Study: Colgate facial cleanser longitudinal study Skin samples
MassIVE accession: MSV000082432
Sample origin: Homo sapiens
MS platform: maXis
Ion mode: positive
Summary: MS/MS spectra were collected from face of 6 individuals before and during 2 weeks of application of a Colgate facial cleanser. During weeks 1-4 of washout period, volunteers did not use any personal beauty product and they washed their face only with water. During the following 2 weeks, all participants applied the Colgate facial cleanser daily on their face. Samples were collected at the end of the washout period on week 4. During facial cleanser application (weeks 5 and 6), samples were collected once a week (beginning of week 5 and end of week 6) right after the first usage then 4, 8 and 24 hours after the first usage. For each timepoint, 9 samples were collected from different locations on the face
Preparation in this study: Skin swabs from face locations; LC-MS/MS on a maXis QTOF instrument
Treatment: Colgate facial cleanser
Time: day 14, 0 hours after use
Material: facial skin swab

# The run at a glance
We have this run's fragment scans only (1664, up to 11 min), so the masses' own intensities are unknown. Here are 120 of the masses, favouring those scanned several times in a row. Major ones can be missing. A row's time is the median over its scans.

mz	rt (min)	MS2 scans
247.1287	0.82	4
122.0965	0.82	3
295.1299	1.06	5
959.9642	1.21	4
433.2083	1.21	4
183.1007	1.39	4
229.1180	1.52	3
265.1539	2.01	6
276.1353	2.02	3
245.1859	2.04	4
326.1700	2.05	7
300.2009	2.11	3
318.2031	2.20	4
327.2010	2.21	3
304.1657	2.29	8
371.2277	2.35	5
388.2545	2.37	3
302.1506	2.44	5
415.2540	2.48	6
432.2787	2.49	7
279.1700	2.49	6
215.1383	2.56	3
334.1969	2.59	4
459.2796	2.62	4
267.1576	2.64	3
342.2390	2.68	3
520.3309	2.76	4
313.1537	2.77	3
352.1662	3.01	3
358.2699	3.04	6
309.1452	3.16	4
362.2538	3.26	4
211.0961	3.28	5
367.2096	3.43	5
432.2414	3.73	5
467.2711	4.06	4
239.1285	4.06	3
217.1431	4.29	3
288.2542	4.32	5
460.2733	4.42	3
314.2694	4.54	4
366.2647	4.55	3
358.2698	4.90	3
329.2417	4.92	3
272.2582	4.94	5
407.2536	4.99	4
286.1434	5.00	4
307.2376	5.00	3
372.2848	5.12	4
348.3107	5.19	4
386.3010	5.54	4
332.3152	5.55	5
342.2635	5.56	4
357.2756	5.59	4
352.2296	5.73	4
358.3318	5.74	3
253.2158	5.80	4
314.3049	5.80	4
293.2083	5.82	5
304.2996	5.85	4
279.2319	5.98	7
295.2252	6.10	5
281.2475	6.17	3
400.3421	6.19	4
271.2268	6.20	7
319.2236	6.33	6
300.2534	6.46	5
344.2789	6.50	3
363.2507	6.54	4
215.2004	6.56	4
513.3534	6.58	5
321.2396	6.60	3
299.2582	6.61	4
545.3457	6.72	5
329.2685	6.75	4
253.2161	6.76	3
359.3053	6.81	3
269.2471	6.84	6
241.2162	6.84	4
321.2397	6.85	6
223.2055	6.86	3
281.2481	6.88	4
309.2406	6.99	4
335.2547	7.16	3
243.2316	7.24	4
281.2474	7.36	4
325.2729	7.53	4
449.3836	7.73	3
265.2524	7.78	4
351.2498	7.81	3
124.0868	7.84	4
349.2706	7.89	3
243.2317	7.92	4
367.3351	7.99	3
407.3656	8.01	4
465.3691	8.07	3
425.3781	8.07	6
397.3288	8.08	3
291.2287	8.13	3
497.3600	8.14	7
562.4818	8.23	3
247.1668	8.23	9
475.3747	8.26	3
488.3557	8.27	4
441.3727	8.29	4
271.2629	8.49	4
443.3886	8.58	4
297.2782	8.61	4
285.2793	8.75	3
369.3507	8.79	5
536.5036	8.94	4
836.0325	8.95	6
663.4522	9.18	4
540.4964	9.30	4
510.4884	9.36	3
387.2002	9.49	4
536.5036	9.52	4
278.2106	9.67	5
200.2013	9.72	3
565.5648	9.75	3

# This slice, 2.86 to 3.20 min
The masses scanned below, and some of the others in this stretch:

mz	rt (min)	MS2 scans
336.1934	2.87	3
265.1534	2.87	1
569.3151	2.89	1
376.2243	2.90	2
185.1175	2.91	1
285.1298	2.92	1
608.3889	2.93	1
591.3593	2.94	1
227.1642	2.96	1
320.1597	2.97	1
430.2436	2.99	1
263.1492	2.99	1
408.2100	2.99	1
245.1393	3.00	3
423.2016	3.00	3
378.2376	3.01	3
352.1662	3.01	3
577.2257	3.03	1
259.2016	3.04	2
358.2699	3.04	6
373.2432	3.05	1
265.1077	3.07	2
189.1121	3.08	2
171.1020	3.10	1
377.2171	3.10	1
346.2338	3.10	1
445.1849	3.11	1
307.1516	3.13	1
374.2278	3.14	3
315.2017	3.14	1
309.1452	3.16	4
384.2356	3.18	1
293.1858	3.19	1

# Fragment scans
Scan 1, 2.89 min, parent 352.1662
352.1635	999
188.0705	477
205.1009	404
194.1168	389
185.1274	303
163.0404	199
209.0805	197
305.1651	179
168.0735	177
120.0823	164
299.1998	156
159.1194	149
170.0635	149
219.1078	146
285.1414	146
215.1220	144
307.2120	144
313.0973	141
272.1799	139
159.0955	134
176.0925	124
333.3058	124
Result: Best ion formula, uncertain: C20H22N3O3+. This scan alone may not settle the call.

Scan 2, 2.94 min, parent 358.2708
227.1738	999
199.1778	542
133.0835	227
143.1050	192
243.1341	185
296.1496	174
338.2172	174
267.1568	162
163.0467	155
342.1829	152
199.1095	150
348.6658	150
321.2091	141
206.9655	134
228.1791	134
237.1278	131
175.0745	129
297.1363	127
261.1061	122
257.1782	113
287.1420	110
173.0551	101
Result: Best ion formula, uncertain: C18H36N3O4+. This scan alone may not settle the call.

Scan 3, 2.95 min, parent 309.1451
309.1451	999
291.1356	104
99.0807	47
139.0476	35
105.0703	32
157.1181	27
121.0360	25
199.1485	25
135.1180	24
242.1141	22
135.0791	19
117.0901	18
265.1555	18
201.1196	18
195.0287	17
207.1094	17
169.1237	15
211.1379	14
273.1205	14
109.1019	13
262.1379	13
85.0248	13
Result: Losses from the precursor: H2O to 291.1356, CO2 to 265.1555. Low-mass fragments fit 135.1180 C10H15+, 109.1019 C8H13+, 105.0703 C8H9+. Candidate ion formulas, none certain: C15H21N2O5+ 0.40. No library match.

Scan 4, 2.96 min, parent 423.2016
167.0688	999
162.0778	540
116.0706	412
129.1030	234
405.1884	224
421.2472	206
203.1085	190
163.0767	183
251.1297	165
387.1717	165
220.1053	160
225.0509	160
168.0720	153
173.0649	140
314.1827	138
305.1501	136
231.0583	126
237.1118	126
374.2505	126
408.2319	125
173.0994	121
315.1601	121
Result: Low-mass fragments fit 129.1030 C6H13N2O+, 116.0706 C5H10NO2+. No confident formula. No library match.

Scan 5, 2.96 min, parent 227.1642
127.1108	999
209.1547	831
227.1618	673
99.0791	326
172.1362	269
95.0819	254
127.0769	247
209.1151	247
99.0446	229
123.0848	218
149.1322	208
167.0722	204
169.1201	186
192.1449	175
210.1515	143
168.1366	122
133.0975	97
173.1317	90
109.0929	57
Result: Ion C13H23O3+, likely [M+H]+ of C13H22O3; structure open.
Peaks:
- m/z 227.1618 C13H23O3+ precursor
- m/z 209.1547 C13H21O2+ loss of H2O
- m/z 173.1317 C13H17+ loss of 3 H2O
- m/z 149.1322 C11H17+ loss of C2H6O3
- m/z 127.1108 C8H15O+ loss of C5H8O2
- m/z 99.0791 C6H11O+ loss of C7H12O2
- m/z 99.0446 C5H7O2+ loss of C8H16O
Possible structures for C13H22O3 [M+H]+ (probability):
- 5% CCC(=O)C(C)C1OC2(C)CCC(O2)C1C
- 4% Boscialin, CC(=O)C=CC1(O)C(C)CC(O)CC1(C)C
- 3% CCC1(C)OC2OC(C)(C)C(C)(C)C2C1=O
- 3% CC12CCC(O)C(C)(C)C13CCC(C2)OO3
- 85% not listed

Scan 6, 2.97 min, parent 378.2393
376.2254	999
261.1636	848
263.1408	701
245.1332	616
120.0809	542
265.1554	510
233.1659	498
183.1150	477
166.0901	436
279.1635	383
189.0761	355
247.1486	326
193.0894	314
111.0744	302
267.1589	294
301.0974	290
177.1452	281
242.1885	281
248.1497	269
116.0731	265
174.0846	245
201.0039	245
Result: Low-mass fragments fit 120.0809 C8H10N+. Possible markers: 120.0809 (phenylalanine immonium). Candidate ion formulas, none certain: C18H37NO5P+ 0.27. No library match.

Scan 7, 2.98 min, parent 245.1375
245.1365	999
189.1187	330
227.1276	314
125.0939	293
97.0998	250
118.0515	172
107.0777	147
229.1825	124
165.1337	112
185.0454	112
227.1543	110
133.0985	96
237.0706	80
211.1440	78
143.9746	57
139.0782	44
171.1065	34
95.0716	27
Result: Best ion formula, uncertain: C12H21O5+.

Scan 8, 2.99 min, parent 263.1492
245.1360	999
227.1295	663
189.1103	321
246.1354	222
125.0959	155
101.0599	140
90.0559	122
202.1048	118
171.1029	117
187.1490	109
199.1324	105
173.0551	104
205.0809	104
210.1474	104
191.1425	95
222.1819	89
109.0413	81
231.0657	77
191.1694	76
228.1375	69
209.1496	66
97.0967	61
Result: Tentatively the lipid MG 9:1;O2 (C12H22O6, [M+H]+).
Peaks:
- m/z 245.1360 C12H21O5+ loss of H2O
- m/z 199.1324 C11H19O3+ loss of CH2O2 + H2O
- m/z 189.1103 C9H17O4+ loss of C3H6O2
- m/z 125.0959 C8H13O+ loss of C4H10O5
- m/z 101.0599 C5H9O2+ loss of C7H14O4

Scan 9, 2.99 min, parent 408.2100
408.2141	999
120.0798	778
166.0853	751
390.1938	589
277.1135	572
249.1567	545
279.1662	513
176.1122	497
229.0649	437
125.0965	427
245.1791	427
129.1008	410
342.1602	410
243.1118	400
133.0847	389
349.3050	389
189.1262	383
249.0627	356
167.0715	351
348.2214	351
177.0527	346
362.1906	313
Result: Losses from the precursor: C5H7NO3 to 279.1662. No confident formula. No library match.

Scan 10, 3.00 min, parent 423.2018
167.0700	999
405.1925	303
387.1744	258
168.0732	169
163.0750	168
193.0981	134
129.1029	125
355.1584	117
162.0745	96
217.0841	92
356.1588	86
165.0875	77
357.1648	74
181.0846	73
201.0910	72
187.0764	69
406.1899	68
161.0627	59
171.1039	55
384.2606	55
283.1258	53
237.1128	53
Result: Losses from the precursor: H2O to 405.1925. Low-mass fragments fit 129.1029 C6H13N2O+. No confident formula. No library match.

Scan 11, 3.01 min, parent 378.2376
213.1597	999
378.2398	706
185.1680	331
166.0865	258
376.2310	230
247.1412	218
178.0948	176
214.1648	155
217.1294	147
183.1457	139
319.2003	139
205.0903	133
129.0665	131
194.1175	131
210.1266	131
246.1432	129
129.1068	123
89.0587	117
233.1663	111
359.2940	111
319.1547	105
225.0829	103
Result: Best ion formula, uncertain: C20H32N3O4+.
Peaks:
- m/z 378.2398 C20H32N3O4+ precursor
- m/z 319.2003 C18H27N2O3+ loss of C2H5NO
- m/z 246.1432 C10H20N3O4+ loss of C10H12
- m/z 233.1663 C14H21N2O+ loss of C6H11NO3
- m/z 213.1597 C11H21N2O2+ loss of C9H11NO2
- m/z 194.1175 C11H16NO2+ loss of C9H16N2O2
- m/z 166.0865 C9H12NO2+
- m/z 129.0665 C5H9N2O2+
Possible structures for C20H31N3O4 [M+H]+ (probability):
- 6% Val-Ile-Phe, CCC(C)C(NC(=O)C(N)C(C)C)C(=O)NC(Cc1ccccc1)C(=O)O
- 5% CCCCCC(=O)NC(CCCN)C(=O)NC(Cc1ccccc1)C(=O)O (in silico)
- 89% not listed

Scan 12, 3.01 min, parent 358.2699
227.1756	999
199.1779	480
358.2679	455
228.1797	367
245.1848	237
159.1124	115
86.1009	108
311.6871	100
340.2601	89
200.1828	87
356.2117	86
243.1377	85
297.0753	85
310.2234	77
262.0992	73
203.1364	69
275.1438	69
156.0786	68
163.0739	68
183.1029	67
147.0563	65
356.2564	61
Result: Best ion formula, uncertain: C18H36N3O4+.
Peaks:
- m/z 358.2679 C18H36N3O4+ precursor
- m/z 340.2601 C18H34N3O3+ loss of H2O
- m/z 245.1848 C12H25N2O3+ loss of C6H11NO
- m/z 227.1756 C12H23N2O2+ loss of C6H13NO2
- m/z 159.1124 C7H15N2O2+ loss of C11H21NO2
- m/z 147.0563 C8H7N2O+
Possible structures for C18H35N3O4 [M+H]+ (probability):
- 10% Leu-leu-leu, CC(C)CC(N)C(=O)NC(CC(C)C)C(=O)NC(CC(C)C)C(=O)O
- 5% Ile-Ile-Ile, CCC(C)C(N)C(=O)NC(C(=O)NC(C(=O)O)C(C)CC)C(C)CC
- 5% Leu-Ile-Ile, CCC(C)C(NC(=O)C(NC(=O)C(N)CC(C)C)C(C)CC)C(=O)O
- 4% Ile-Leu-Leu, CCC(C)C(N)C(=O)NC(CC(C)C)C(=O)NC(CC(C)C)C(=O)O
- 4% Leu-Leu-Ile, CCC(C)C(NC(=O)C(CC(C)C)NC(=O)C(N)CC(C)C)C(=O)O
- 72% not listed

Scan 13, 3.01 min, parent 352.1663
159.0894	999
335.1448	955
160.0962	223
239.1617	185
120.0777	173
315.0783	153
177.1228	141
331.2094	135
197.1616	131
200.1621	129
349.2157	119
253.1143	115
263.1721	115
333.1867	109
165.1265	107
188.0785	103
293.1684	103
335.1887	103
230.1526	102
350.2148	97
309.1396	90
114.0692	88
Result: Tentatively Trp-Phe, NC(Cc1c[nH]c2ccccc12)C(=O)NC(Cc1ccccc1)C(=O)O or a related isomer (C20H21N3O3, [M+H]+).

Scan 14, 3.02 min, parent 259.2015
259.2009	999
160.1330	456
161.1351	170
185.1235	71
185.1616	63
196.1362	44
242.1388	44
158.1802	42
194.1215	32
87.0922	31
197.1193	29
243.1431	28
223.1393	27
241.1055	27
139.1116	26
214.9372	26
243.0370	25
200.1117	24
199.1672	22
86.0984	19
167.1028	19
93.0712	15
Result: Ion C13H27N2O3+, likely [M+H]+ of C13H26N2O3; structure open. This scan alone may not settle the call.
Peaks:
- m/z 259.2009 C13H27N2O3+ precursor
- m/z 160.1330 C8H18NO2+ loss of C5H9NO
- m/z 139.1116 C9H15O+ loss of C4H12N2O2
- m/z 87.0922 C4H11N2+ loss of C9H16O3

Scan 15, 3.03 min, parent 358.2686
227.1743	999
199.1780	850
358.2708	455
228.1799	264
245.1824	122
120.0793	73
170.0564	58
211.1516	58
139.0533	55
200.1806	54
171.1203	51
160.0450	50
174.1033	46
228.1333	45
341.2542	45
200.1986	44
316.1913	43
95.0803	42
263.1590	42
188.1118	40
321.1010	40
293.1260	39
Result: Composition C18H36N3O4+; not identified further. This scan alone may not settle the call.

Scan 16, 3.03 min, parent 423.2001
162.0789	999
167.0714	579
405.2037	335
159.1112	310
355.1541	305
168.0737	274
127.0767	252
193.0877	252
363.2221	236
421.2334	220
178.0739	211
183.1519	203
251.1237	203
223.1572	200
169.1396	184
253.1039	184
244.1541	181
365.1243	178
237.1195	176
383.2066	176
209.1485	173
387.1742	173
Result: Best ion formula, uncertain: C22H31O8+. This scan alone may not settle the call. Some main peaks are unassigned, so the spectrum may be mixed.

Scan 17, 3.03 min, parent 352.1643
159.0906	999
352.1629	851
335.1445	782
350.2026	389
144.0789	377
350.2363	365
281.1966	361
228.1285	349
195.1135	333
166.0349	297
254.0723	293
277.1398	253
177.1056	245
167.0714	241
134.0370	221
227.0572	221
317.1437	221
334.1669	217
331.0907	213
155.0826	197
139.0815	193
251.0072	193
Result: Tentatively Trp-Phe, NC(Cc1c[nH]c2ccccc12)C(=O)NC(Cc1ccccc1)C(=O)O or a related isomer (C20H21N3O3, [M+H]+).

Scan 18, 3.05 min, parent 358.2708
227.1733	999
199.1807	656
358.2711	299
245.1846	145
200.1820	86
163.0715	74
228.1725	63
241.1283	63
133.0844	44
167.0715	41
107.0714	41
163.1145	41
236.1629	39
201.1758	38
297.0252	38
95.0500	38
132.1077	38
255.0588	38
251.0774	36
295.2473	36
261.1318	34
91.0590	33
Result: Ion C18H36N3O4+, likely [M+H]+ of C18H35N3O4; structure open. This scan alone may not settle the call.
Peaks:
- m/z 358.2711 C18H36N3O4+ precursor
- m/z 245.1846 C12H25N2O3+ loss of C6H11NO
- m/z 228.1725 C16H22N+
- m/z 227.1733 C12H23N2O2+ loss of C6H13NO2
- m/z 199.1807 C11H23N2O+ loss of C7H13NO3
- m/z 163.0715 C5H11N2O4+ loss of C13H25N
- m/z 107.0714 C4H11O3+
Possible structures for C18H35N3O4 [M+H]+ (probability):
- 7% Leu-leu-leu, CC(C)CC(N)C(=O)NC(CC(C)C)C(=O)NC(CC(C)C)C(=O)O
- 5% Leu-Ile-Ile, CCC(C)C(NC(=O)C(NC(=O)C(N)CC(C)C)C(C)CC)C(=O)O
- 4% Ile-Ile-Ile, CCC(C)C(N)C(=O)NC(C(=O)NC(C(=O)O)C(C)CC)C(C)CC
- 3% Ile-Leu-Ile, CCC(C)C(N)C(=O)NC(CC(C)C)C(=O)NC(C(=O)O)C(C)CC
- 3% Ile-Ile-Leu, CCC(C)C(N)C(=O)NC(C(=O)NC(CC(C)C)C(=O)O)C(C)CC
- 78% not listed

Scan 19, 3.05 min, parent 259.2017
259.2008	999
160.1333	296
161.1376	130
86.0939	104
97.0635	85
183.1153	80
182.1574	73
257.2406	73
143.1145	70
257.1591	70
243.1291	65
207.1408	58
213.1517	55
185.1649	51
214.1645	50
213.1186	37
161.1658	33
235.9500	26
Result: Composition C13H27N2O3+; not identified further. This scan alone may not settle the call.

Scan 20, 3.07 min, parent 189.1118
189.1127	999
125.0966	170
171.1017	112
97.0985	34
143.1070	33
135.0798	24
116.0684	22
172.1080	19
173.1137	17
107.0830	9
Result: Neutral formula C9H16O4 ([M+H]+); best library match Azelaic acid, SMILES O=C(O)CCCCCCCC(=O)O. Compound class: Lipids and lipid-like molecules / Fatty Acyls.
Peaks:
- m/z 189.1127 C9H17O4+ precursor
- m/z 171.1017 C9H15O3+ loss of H2O
- m/z 143.1070 C8H15O2+ loss of CH2O2
- m/z 135.0798 C9H11O+ loss of 3 H2O
- m/z 125.0966 C8H13O+ loss of CH2O2 + H2O

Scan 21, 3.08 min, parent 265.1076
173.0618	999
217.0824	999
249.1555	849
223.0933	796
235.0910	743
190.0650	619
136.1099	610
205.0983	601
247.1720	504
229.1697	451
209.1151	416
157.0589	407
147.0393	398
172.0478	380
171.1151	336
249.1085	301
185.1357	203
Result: Composition C14H17O5+; not identified further. This scan alone may not settle the call. Some main peaks are unassigned, so the spectrum may be mixed.

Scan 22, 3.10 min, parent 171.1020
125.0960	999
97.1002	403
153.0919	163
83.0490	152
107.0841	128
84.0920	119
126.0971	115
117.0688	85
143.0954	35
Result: Comes out with scan 20, and the two masses fit one molecule, C9H16O4, as [M+H]+ there and [M+H-H2O]+ here. So this ion is probably C9H15O3+.
Peaks:
- m/z 153.0919 C9H13O2+ loss of H2O
- m/z 125.0960 C8H13O+ loss of CH2O2
- m/z 117.0688 C9H9+ loss of 3 H2O
- m/z 107.0841 C8H11+ loss of CH2O2 + H2O
- m/z 97.1002 C7H13+ loss of C2H2O3
- m/z 83.0490 C5H7O+ loss of C4H8O2

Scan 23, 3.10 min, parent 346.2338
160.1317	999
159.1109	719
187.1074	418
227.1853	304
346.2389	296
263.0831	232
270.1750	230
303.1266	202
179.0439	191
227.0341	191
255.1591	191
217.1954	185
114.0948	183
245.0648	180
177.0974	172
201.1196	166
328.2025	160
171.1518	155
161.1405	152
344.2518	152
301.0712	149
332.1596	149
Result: Low-mass fragments fit 161.1405 C6H17N4O+. No confident formula. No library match.

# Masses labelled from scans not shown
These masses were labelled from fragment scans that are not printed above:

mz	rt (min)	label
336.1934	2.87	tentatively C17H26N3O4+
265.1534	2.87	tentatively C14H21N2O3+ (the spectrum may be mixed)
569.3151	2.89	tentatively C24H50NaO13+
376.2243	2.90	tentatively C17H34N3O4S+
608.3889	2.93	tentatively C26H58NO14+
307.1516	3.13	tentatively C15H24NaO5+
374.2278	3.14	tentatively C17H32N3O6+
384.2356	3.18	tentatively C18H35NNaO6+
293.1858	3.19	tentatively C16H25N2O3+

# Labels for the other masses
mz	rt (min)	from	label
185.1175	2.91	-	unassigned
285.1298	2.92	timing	probably [M+Na]+ of the molecule that gives 263.1492 (tentatively MG 9:1;O2)
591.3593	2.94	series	likely an ethoxylated polymer, one of a series 44.026 Da apart in neutral mass
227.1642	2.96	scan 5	probably C13H22O3 [M+H]+
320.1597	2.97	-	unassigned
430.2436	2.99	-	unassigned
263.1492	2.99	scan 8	tentatively MG 9:1;O2, C12H22O6 [M+H]+
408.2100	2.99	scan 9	unassigned
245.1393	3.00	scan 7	tentatively C12H21O5+
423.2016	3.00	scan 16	tentatively C22H31O8+ (the spectrum may be mixed)
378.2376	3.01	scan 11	tentatively C20H32N3O4+
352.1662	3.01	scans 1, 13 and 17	tentatively Trp-Phe or an isomer, C20H21N3O3 [M+H]+
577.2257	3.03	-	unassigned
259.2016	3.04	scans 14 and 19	probably C13H26N2O3 [M+H]+
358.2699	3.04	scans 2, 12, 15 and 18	probably C18H35N3O4 [M+H]+
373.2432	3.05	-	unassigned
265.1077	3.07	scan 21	probably C14H17O5+ (the spectrum may be mixed)
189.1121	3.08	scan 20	putatively Azelaic acid, C9H16O4 [M+H]+
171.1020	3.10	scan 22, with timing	probably [M+H-H2O]+ of the molecule that gives 189.1121 (putatively Azelaic acid)
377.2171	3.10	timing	probably [2M+H]+ of the molecule that gives 189.1121 (putatively Azelaic acid)
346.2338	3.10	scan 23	unassigned
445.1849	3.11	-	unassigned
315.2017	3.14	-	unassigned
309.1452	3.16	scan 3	unassigned

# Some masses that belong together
- At 2.99 min, 2 masses probably come from one molecule, tentatively MG 9:1;O2 (C12H22O6): 263.1492 [M+H]+ and 285.1298 [M+Na]+.
- At 3.08 min, 3 masses probably come from one molecule, putatively Azelaic acid (C9H16O4): 189.1121 [M+H]+, 171.1020 [M+H-H2O]+ and 377.2171 [2M+H]+.